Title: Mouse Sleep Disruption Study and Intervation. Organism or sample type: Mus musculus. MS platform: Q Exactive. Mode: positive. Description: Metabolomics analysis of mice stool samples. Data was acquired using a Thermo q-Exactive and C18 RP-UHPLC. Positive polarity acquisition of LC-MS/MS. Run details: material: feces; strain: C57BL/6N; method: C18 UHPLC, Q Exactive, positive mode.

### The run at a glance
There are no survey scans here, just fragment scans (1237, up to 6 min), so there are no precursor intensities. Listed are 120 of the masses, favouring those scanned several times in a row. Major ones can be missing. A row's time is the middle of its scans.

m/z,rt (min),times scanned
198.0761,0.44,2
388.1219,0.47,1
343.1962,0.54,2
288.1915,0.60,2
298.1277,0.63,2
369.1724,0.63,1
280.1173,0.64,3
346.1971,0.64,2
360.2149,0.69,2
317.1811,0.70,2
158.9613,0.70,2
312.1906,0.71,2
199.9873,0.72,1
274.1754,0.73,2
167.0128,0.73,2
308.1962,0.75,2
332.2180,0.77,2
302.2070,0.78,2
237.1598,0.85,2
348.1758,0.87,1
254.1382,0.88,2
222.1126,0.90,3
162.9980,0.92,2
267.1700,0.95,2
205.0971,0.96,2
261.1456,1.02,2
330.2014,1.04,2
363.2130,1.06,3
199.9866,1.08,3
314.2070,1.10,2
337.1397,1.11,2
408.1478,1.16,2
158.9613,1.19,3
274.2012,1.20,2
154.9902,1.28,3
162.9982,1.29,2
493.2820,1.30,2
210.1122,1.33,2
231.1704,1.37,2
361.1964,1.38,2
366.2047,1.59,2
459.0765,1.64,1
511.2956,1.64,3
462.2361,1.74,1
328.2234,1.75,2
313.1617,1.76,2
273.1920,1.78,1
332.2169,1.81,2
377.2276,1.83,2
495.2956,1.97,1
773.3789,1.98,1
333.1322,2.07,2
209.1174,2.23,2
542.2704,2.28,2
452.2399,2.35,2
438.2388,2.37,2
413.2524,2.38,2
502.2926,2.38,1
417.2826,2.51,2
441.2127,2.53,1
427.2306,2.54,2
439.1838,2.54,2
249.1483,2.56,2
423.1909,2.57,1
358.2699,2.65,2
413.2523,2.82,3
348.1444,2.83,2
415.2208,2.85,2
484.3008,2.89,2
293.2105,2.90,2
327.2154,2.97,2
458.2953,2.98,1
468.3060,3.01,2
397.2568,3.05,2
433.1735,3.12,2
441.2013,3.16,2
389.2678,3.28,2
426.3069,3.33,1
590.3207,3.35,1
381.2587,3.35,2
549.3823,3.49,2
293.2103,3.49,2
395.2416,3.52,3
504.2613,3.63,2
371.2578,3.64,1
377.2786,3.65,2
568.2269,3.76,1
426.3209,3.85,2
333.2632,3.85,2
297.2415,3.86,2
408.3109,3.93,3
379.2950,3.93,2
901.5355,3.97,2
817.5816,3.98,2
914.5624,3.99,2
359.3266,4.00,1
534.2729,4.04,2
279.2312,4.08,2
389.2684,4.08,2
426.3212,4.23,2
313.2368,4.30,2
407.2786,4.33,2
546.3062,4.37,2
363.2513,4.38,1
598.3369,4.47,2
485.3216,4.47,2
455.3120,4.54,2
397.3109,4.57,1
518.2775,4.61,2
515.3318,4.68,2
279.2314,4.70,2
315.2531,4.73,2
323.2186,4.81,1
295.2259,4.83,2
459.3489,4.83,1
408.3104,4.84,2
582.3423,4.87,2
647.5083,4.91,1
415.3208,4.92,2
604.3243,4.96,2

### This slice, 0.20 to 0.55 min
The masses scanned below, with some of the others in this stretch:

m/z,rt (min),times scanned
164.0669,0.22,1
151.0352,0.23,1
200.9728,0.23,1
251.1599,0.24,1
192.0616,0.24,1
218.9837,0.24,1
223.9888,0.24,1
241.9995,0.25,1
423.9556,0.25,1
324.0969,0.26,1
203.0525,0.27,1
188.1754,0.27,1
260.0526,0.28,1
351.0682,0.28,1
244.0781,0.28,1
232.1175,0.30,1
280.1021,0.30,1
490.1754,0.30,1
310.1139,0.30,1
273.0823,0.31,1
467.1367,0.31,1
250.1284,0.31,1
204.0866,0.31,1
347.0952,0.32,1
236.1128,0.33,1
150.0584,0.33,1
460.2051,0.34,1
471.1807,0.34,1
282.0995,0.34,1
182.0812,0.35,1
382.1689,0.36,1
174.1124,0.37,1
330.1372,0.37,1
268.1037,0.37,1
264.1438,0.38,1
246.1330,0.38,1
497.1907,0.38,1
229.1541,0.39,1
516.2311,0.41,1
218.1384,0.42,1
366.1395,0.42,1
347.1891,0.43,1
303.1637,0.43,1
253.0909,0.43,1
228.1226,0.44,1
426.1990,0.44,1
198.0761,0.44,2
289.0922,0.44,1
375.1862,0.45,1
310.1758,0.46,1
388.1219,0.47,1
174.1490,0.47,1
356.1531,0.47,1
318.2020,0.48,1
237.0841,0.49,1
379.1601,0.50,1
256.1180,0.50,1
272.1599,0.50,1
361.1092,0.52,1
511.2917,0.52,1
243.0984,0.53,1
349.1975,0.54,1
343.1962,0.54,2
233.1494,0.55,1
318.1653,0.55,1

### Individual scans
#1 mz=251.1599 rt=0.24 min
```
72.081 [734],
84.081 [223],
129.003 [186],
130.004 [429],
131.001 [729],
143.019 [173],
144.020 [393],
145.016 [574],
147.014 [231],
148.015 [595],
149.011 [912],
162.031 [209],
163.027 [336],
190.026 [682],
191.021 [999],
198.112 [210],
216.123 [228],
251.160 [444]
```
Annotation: Composition C10H23N2O5+; not identified further. A better scan would help confirm this. Much of the strong signal is not assigned to this ion.

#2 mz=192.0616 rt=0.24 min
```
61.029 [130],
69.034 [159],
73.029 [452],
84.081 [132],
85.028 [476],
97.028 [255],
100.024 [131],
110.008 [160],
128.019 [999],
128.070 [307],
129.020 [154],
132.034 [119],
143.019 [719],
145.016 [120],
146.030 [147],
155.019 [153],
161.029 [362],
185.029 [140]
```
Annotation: Small ions: 85.028 C4H5O2+, 84.081 C5H10N+, 73.029 C3H5O2+, 69.034 C4H5O+, 61.029 C2H5O2+.

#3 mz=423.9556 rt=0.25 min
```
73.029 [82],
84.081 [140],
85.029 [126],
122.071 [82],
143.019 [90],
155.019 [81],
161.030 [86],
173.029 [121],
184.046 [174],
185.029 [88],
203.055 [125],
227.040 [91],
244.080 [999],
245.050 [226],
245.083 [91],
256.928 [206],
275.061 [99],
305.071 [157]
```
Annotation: Small ions: 85.029 C4H5O2+, 84.081 C5H10N+, 73.029 C3H5O2+.

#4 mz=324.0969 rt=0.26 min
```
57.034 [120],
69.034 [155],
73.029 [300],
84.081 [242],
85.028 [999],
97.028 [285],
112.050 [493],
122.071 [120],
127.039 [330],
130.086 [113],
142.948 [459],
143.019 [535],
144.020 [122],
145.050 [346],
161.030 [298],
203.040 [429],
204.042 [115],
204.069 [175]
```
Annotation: Small ions: 85.028 C4H5O2+, 84.081 C5H10N+, 73.029 C3H5O2+, 69.034 C4H5O+, 57.034 C3H5O+.

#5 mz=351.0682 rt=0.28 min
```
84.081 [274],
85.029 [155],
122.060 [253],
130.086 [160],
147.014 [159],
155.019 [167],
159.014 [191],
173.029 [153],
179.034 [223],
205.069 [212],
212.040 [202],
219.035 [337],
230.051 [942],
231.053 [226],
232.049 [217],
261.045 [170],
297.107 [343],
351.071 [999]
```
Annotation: Small ions: 85.029 C4H5O2+, 84.081 C5H10N+.

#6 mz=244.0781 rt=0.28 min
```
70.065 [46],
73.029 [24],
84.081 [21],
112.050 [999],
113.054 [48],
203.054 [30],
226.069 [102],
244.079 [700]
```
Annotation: Ion C8H15NNaO6+, likely [M+Na]+ of C8H15NO6; structure open.

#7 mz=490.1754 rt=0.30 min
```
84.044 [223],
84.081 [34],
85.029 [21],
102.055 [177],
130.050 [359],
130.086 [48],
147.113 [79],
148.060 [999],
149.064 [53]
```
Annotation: Probably not a sample metabolite as such: magnesium adduct ion, MgC17H30N4O11+. (p = 0.56)

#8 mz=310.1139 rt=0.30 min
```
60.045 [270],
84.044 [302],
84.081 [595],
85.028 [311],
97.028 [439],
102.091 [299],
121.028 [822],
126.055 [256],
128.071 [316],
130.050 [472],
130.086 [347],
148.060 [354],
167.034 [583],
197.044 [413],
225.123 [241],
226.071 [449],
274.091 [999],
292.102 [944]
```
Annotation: Tentatively N-acetylneuraminate, CC(=O)NC1C(O)CC(O)(C(=O)O)OC1C(O)C(O)CO (C11H19NO9, [M+H]+). (p = 0.60). Likely class: Organooxygen compounds.
Assigned peaks:
- 292.102 C11H18NO8+ (loss of H2O)
- 274.091 C11H16NO7+ (loss of 2 H2O)
- 226.071 C10H12NO5+
- 197.044 C9H9O5+
- 167.034 C8H7O4+
- 148.060 C5H10NO4+
- 130.086 C6H12NO2+
- 130.050 C5H8NO3+
- 128.071 C6H10NO2+
- 126.055 C6H8NO2+
- 121.028 C7H5O2+
- 102.091 C5H12NO+
- 97.028 C5H5O2+
- 85.028 C4H5O2+
- 84.081 C5H10N+
- 84.044 C4H6NO+
- 60.045 C2H6NO+
Chance of each structure for C11H19NO9 [M+H]+:
- N-acetylneuraminate, CC(=O)NC1C(O)CC(O)(C(=O)O)OC1C(O)C(O)CO (0.60)
- Aceneuramic acid, CC(=O)NC(C(O)CC(=O)C(=O)O)C(O)C(O)C(O)CO (0.08)
- CC(=O)NC(C(O)C(O)CO)C1OC(O)(C(=O)O)CC1O (0.04)
- CC(=O)NC1C(O)CC2(OC1C(O)C(O)CO)OC2(O)O (0.03)
- none of these (0.25)

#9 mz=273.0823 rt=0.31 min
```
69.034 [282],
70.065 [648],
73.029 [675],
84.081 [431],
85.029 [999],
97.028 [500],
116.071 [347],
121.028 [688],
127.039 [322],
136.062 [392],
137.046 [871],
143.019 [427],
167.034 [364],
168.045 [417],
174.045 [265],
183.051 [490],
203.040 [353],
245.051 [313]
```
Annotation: The ion at 137.046 would be the monomer if this is a proton-bound dimer. Formula candidates: C9H13N4O6+ 0.48. Precursor loses C2H4 to 245.051. Small ions: 116.071 C5H10NO2+, 73.029 C3H5O2+, 70.065 C4H8N+, 69.034 C4H5O+.

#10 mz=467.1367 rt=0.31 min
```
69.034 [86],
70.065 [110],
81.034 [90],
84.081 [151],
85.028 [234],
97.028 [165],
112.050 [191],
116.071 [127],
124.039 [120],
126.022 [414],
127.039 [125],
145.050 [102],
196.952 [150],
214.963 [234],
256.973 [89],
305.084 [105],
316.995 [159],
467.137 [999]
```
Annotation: Precursor loses C6H10O5 to 305.084. Small ions: 127.039 C6H7O3+, 116.071 C5H10NO2+, 85.028 C4H5O2+, 84.081 C5H10N+, 81.034 C5H5O+, 70.065 C4H8N+, 69.034 C4H5O+.

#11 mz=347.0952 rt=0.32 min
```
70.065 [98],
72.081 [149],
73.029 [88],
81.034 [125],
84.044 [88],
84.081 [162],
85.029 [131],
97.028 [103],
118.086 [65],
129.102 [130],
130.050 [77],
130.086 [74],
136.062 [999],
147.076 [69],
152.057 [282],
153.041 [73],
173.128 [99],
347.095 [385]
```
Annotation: Small ions: 147.076 C5H11N2O3+, 130.086 C6H12NO2+, 130.050 C5H8NO3+, 118.086 C5H12NO2+, 85.029 C4H5O2+, 84.081 C5H10N+, 84.044 C4H6NO+, 81.034 C5H5O+, 73.029 C3H5O2+, 72.081 C4H10N+, 70.065 C4H8N+.

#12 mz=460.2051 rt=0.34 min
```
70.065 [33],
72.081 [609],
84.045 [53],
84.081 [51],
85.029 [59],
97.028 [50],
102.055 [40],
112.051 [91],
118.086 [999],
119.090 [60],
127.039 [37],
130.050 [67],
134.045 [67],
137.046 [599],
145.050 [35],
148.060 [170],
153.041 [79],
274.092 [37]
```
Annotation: Small ions: 130.050 C5H8NO3+, 118.086 C5H12NO2+, 85.029 C4H5O2+, 84.081 C5H10N+, 84.045 C4H6NO+, 72.081 C4H10N+.

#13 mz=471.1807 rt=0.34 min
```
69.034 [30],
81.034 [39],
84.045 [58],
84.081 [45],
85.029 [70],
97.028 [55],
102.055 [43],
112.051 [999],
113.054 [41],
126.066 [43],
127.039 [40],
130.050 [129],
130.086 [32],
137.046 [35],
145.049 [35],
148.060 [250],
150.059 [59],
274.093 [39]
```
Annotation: Small ions: 130.050 C5H8NO3+, 97.028 C5H5O2+, 85.029 C4H5O2+, 84.045 C4H6NO+.

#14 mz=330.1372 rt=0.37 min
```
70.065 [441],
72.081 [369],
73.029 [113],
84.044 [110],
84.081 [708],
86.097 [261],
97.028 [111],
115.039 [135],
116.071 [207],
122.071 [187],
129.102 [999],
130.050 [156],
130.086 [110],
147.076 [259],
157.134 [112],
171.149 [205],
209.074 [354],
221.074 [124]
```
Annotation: Small ions: 147.076 C5H11N2O3+, 130.086 C6H12NO2+, 130.050 C5H8NO3+, 116.071 C5H10NO2+, 115.039 C5H7O3+, 86.097 C5H12N+, 84.081 C5H10N+, 84.044 C4H6NO+, 73.029 C3H5O2+, 72.081 C4H10N+, 70.065 C4H8N+.

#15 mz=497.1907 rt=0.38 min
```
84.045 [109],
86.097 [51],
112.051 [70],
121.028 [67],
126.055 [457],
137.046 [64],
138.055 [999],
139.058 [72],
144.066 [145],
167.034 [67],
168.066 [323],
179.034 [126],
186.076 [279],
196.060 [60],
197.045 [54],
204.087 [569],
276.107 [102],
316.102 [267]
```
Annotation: Small ions: 168.066 C8H10NO3+, 144.066 C6H10NO3+, 86.097 C5H12N+, 84.045 C4H6NO+.

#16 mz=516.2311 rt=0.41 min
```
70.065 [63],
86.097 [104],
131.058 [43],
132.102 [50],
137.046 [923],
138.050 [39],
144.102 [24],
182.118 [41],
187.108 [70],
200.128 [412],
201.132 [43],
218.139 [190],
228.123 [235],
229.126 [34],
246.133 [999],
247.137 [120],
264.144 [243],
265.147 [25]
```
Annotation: Small ions: 86.097 C5H12N+, 70.065 C4H8N+.

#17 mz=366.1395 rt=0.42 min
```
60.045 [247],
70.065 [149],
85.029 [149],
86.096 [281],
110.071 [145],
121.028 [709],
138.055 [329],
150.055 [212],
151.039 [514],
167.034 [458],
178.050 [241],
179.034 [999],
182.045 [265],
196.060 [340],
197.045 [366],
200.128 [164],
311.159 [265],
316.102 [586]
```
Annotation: Tentatively N-acetyl-9-O-acetyl-2-O-methyl-alpha-neuraminic acid, COC1(C(=O)O)CC(O)C(NC(C)=O)C(C(O)C(O)COC(C)=O)O1 or a related isomer (C14H23NO10, [M+H]+). (p = 0.50).
Assigned peaks:
- 316.102 C13H18NO8+
- 200.128 C10H18NO3+
- 197.045 C9H9O5+
- 196.060 C9H10NO4+
- 182.045 C8H8NO4+
- 179.034 C9H7O4+
- 178.050 C9H8NO3+
- 167.034 C8H7O4+
- 151.039 C8H7O3+
- 150.055 C8H8NO2+
- 138.055 C7H8NO2+
- 121.028 C7H5O2+
- 86.096 C5H12N+
- 85.029 C4H5O2+
- 70.065 C4H8N+
- 60.045 C2H6NO+
Chance of each structure for C14H23NO10 [M+H]+:
- N-acetyl-9-O-acetyl-2-O-methyl-alpha-neuraminic acid, COC1(C(=O)O)CC(O)C(NC(C)=O)C(C(O)C(O)COC(C)=O)O1 (0.35)
- COC(COC(C)=O)C(O)C1OC(O)(C(=O)O)CC(O)C1NC(C)=O (0.07)
- COC1(C(=O)O)CC(OC(C)=O)C(NC(C)=O)C(C(O)C(O)CO)O1 (0.05)
- COC(CO)C(O)C1OC(O)(C(=O)O)CC(OC(C)=O)C1NC(C)=O (0.03)
- none of these (0.50)

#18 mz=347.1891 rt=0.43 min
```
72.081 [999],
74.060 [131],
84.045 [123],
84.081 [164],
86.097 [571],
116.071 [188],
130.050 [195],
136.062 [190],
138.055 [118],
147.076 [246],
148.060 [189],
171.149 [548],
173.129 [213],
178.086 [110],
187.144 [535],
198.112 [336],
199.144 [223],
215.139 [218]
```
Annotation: Small ions: 147.076 C5H11N2O3+, 138.055 C7H8NO2+, 130.050 C5H8NO3+, 116.071 C5H10NO2+, 86.097 C5H12N+, 84.081 C5H10N+, 84.045 C4H6NO+, 74.060 C3H8NO+, 72.081 C4H10N+.

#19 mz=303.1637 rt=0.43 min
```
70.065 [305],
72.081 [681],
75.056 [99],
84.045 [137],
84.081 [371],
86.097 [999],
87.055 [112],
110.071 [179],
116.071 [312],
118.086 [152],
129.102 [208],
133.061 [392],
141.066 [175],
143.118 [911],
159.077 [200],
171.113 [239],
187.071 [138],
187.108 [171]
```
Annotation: Ion C12H23N4O5+, likely [M+H]+ of C12H22N4O5; structure open. (p = 0.98). Likely class: Polypeptides.
Assigned peaks:
- 187.108 C8H15N2O3+
- 187.071 C7H11N2O4+
- 171.113 C8H15N2O2+
- 159.077 C6H11N2O3+
- 143.118 C7H15N2O+
- 141.066 C6H9N2O2+
- 133.061 C4H9N2O3+
- 129.102 C6H13N2O+
- 118.086 C5H12NO2+
- 116.071 C5H10NO2+
- 110.071 C5H8N3+
- 87.055 C3H7N2O+
- 86.097 C5H12N+
- 84.081 C5H10N+
- 84.045 C4H6NO+
- 75.056 C2H7N2O+
- 72.081 C4H10N+
- 70.065 C4H8N+

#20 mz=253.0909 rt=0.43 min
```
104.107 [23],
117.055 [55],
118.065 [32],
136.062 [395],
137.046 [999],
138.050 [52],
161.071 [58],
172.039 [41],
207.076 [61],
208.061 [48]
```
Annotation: Ion C10H13N4O4+, likely [M+H]+ of C10H12N4O4; structure open. (p = 0.75).
Assigned peaks:
- 161.071 C9H9N2O+ (loss of CH4N2O3)
- 137.046 C5H5N4O+
- 117.055 C5H9O3+
Chance of each structure for C10H12N4O4 [M+H]+:
- Deoxyinosine, O=c1[nH]cnc2c1ncn2C1CC(O)C(CO)O1 (0.20)
- O=c1[nH]cnc2c1ncn2C1OC(CO)CC1O (0.03)
- none of these (0.77)

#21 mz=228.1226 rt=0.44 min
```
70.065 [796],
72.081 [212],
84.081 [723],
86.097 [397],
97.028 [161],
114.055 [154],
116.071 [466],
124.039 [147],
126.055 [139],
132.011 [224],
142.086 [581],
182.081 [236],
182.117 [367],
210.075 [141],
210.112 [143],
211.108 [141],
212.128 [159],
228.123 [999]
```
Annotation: Composition C11H18NO4+; not identified further. (p = 0.99).
Assigned peaks:
- 228.123 C11H18NO4+ precursor
- 210.112 C11H16NO3+ (loss of H2O)
- 182.117 C10H16NO2+ (loss of CH2O2)
- 182.081 C9H12NO3+ (loss of C2H6O)
- 142.086 C7H12NO2+ (loss of C4H6O2)
- 126.055 C6H8NO2+
- 124.039 C6H6NO2+
- 116.071 C5H10NO2+
- 114.055 C5H8NO2+
- 97.028 C5H5O2+
- 86.097 C5H12N+
- 84.081 C5H10N+
- 72.081 C4H10N+
- 70.065 C4H8N+

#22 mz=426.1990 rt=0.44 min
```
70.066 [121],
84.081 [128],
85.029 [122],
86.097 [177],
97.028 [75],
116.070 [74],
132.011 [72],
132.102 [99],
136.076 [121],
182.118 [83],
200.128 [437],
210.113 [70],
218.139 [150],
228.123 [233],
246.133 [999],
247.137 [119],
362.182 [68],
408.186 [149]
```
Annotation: Ion C17H32NO11+, likely [M+H]+ of C17H31NO11; structure open. (p = 0.91).
Assigned peaks:
- 408.186 C17H30NO10+ (loss of H2O)
- 362.182 C16H28NO8+ (loss of CH2O2 + H2O)
- 246.133 C11H20NO5+
- 228.123 C11H18NO4+
- 218.139 C10H20NO4+
- 210.113 C11H16NO3+
- 200.128 C10H18NO3+
- 182.118 C10H16NO2+
- 136.076 C8H10NO+
- 132.102 C6H14NO2+
- 116.070 C5H10NO2+
- 97.028 C5H5O2+
- 86.097 C5H12N+
- 85.029 C4H5O2+
- 84.081 C5H10N+
- 70.066 C4H8N+

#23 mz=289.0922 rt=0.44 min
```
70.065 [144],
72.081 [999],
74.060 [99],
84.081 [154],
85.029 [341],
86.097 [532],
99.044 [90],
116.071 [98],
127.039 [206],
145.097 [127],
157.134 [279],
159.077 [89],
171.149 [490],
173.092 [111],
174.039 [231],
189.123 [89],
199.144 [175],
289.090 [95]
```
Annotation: Precursor loses C6H10O5 to 127.039. Small ions: 127.039 C6H7O3+, 116.071 C5H10NO2+, 86.097 C5H12N+, 85.029 C4H5O2+, 84.081 C5H10N+, 74.060 C3H8NO+, 72.081 C4H10N+, 70.065 C4H8N+.

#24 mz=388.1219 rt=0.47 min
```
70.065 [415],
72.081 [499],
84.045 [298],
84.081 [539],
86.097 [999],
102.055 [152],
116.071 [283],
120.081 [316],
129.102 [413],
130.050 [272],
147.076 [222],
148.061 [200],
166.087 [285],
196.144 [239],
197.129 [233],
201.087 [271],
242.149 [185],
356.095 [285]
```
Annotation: Appears at about the same time as scan 17, and together they fit one molecule, C14H23NO10, as [M+H]+ there and [M+Na]+ here. So this ion is probably C14H23NNaO10+.
Assigned peaks:
- 356.095 C13H19NNaO9+ (loss of CH4O)
- 166.087 C9H12NO2+
- 148.061 C5H10NO4+
- 130.050 C5H8NO3+
- 120.081 C8H10N+
- 116.071 C5H10NO2+
- 102.055 C4H8NO2+
- 86.097 C5H12N+
- 84.081 C5H10N+
- 84.045 C4H6NO+
- 72.081 C4H10N+
- 70.065 C4H8N+

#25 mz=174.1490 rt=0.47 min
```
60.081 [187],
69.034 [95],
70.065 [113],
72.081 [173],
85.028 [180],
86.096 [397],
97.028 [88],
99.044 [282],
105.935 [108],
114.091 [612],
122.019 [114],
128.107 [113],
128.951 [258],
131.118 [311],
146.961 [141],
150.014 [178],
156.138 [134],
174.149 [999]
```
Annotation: Ion formula probably C9H20NO2+. A better scan would help confirm this. (p = 0.90).
Assigned peaks:
- 174.149 C9H20NO2+ precursor
- 156.138 C9H18NO+ (loss of H2O)
- 128.107 C7H14NO+ (loss of C2H6O)
- 114.091 C6H12NO+ (loss of C3H8O)
- 86.096 C5H12N+ (loss of C4H8O2)
- 85.028 C4H5O2+
- 72.081 C4H10N+
- 70.065 C4H8N+
- 69.034 C4H5O+
- 60.081 C3H10N+
Chance of each structure:
- Muscarine, CC1OC(C[N+](C)(C)C)CC1O as [M]+ (0.20)
- 1-ethoxy-1-piperidin-1-ylethanol, CCOC(C)(O)N1CCCCC1 as [M+H]+ (0.03)
- none of these (0.77)

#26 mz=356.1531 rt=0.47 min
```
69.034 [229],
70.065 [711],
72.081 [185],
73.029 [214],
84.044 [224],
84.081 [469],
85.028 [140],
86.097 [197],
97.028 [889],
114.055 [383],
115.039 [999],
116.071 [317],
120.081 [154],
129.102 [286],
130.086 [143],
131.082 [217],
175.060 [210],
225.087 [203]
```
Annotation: Ion formula probably C13H26NO10+. A better scan would help confirm this. (p = 0.54).
Assigned peaks:
- 175.060 C7H11O5+
- 115.039 C5H7O3+
- 97.028 C5H5O2+
- 85.028 C4H5O2+
- 73.029 C3H5O2+
- 69.034 C4H5O+

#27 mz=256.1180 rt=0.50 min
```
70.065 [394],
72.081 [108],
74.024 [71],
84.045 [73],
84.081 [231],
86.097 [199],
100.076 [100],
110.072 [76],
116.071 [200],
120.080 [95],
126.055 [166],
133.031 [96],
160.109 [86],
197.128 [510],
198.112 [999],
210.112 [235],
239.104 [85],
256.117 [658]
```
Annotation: Ion formula probably C12H18NO5+. (p = 0.53).
Assigned peaks:
- 256.117 C12H18NO5+ precursor
- 210.112 C11H16NO3+ (loss of CH2O2)
- 198.112 C10H16NO3+ (loss of C2H2O2)
- 126.055 C6H8NO2+
- 120.080 C8H10N+
- 116.071 C5H10NO2+
- 100.076 C5H10NO+
- 86.097 C5H12N+
- 84.081 C5H10N+
- 84.045 C4H6NO+
- 74.024 C2H4NO2+
- 72.081 C4H10N+
- 70.065 C4H8N+

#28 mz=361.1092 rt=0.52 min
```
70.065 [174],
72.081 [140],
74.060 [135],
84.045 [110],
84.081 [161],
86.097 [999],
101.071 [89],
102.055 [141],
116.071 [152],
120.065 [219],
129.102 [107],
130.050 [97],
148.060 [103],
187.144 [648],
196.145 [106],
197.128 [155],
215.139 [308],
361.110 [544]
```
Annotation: Small ions: 130.050 C5H8NO3+, 120.065 C4H10NO3+, 116.071 C5H10NO2+, 102.055 C4H8NO2+, 101.071 C4H9N2O+, 86.097 C5H12N+, 84.081 C5H10N+, 84.045 C4H6NO+, 74.060 C3H8NO+, 72.081 C4H10N+, 70.065 C4H8N+.

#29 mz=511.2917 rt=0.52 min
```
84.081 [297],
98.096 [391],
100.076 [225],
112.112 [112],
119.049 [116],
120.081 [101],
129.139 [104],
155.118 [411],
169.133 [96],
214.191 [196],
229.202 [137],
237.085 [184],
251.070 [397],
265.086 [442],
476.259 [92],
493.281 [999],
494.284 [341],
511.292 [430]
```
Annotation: Ion C28H39N4O5+, likely [M+H]+ of C28H38N4O5; structure open. (p = 0.77).
Assigned peaks:
- 511.292 C28H39N4O5+ precursor
- 493.281 C28H37N4O4+ (loss of H2O)
- 265.086 C17H13O3+
- 251.070 C16H11O3+
- 229.202 C11H25N4O+
- 214.191 C11H24N3O+
- 169.133 C9H17N2O+
- 155.118 C8H15N2O+
- 129.139 C7H17N2+
- 120.081 C8H10N+
- 119.049 C8H7O+
- 112.112 C7H14N+
- 100.076 C5H10NO+
- 98.096 C6H12N+
- 84.081 C5H10N+

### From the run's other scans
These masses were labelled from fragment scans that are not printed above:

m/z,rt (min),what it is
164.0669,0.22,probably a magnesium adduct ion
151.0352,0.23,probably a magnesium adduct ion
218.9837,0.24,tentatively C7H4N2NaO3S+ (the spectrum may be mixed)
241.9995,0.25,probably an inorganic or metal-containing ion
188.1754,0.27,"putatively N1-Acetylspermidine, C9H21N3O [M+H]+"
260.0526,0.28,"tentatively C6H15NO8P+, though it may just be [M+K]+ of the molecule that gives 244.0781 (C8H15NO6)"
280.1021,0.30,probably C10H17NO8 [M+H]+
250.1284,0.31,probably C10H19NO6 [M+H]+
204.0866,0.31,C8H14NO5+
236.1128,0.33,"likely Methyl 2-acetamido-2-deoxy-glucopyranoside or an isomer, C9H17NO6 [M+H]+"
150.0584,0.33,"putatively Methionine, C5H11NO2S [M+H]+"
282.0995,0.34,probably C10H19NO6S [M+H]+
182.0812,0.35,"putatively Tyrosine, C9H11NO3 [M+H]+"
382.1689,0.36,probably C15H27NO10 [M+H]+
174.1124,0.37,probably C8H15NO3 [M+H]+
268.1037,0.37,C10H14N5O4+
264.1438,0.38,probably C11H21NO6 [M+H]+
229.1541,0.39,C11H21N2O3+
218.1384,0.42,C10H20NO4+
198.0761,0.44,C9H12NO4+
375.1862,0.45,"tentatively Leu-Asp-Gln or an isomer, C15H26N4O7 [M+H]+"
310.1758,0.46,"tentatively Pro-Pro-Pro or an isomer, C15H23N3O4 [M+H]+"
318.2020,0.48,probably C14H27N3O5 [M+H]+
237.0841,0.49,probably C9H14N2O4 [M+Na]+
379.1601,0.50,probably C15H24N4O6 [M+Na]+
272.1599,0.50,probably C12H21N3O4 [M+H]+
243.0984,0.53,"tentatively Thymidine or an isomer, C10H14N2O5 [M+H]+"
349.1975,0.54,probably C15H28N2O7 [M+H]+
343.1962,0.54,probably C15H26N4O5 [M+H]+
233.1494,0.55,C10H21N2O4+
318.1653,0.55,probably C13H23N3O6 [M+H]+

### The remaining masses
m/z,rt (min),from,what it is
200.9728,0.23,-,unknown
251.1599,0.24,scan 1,probably C10H23N2O5+ (the spectrum may be mixed)
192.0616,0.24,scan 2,unknown
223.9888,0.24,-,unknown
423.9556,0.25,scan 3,unknown
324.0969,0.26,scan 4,unknown
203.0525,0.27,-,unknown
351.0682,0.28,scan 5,unknown
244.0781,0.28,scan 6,probably C8H15NO6 [M+Na]+
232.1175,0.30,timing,probably [M+H-H2O]+ of the molecule that gives 250.1284 (C10H19NO6)
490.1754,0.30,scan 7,probably a magnesium adduct ion
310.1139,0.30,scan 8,"tentatively N-acetylneuraminate, C11H19NO9 [M+H]+"
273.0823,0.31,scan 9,unknown
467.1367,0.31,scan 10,unknown
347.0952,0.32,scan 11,unknown
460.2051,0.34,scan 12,unknown
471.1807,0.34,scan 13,unknown
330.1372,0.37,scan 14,unknown
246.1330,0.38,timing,probably [M+H-H2O]+ of the molecule that gives 264.1438 (C11H21NO6)
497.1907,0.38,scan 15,unknown
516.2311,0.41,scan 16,unknown
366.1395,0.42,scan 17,"tentatively N-acetyl-9-O-acetyl-2-O-methyl-alpha-neuraminic acid or an isomer, C14H23NO10 [M+H]+"
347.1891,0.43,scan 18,unknown
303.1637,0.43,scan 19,probably C12H22N4O5 [M+H]+
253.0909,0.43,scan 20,probably C10H12N4O4 [M+H]+
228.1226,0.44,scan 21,C11H18NO4+
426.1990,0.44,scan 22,probably C17H31NO11 [M+H]+
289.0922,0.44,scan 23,unknown
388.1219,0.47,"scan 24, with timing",probably [M+Na]+ of the molecule that gives 366.1395 (C14H23NO10)
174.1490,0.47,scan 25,tentatively C9H20NO2+
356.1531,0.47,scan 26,tentatively C13H26NO10+
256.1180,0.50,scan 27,tentatively C12H18NO5+
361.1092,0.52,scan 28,unknown
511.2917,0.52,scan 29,probably C28H38N4O5 [M+H]+

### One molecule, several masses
- At 0.31 min, 2 masses probably come from one molecule, C10H19NO6: 250.1284 [M+H]+ and 232.1175 [M+H-H2O]+.
- At 0.38 min, 2 masses probably come from one molecule, C11H21NO6: 264.1438 [M+H]+ and 246.1330 [M+H-H2O]+.
- At 0.42 min, 2 masses probably come from one molecule, tentatively N-acetyl-9-O-acetyl-2-O-methyl-alpha-neuraminic acid or an isomer (C14H23NO10): 366.1395 [M+H]+ and 388.1219 [M+Na]+.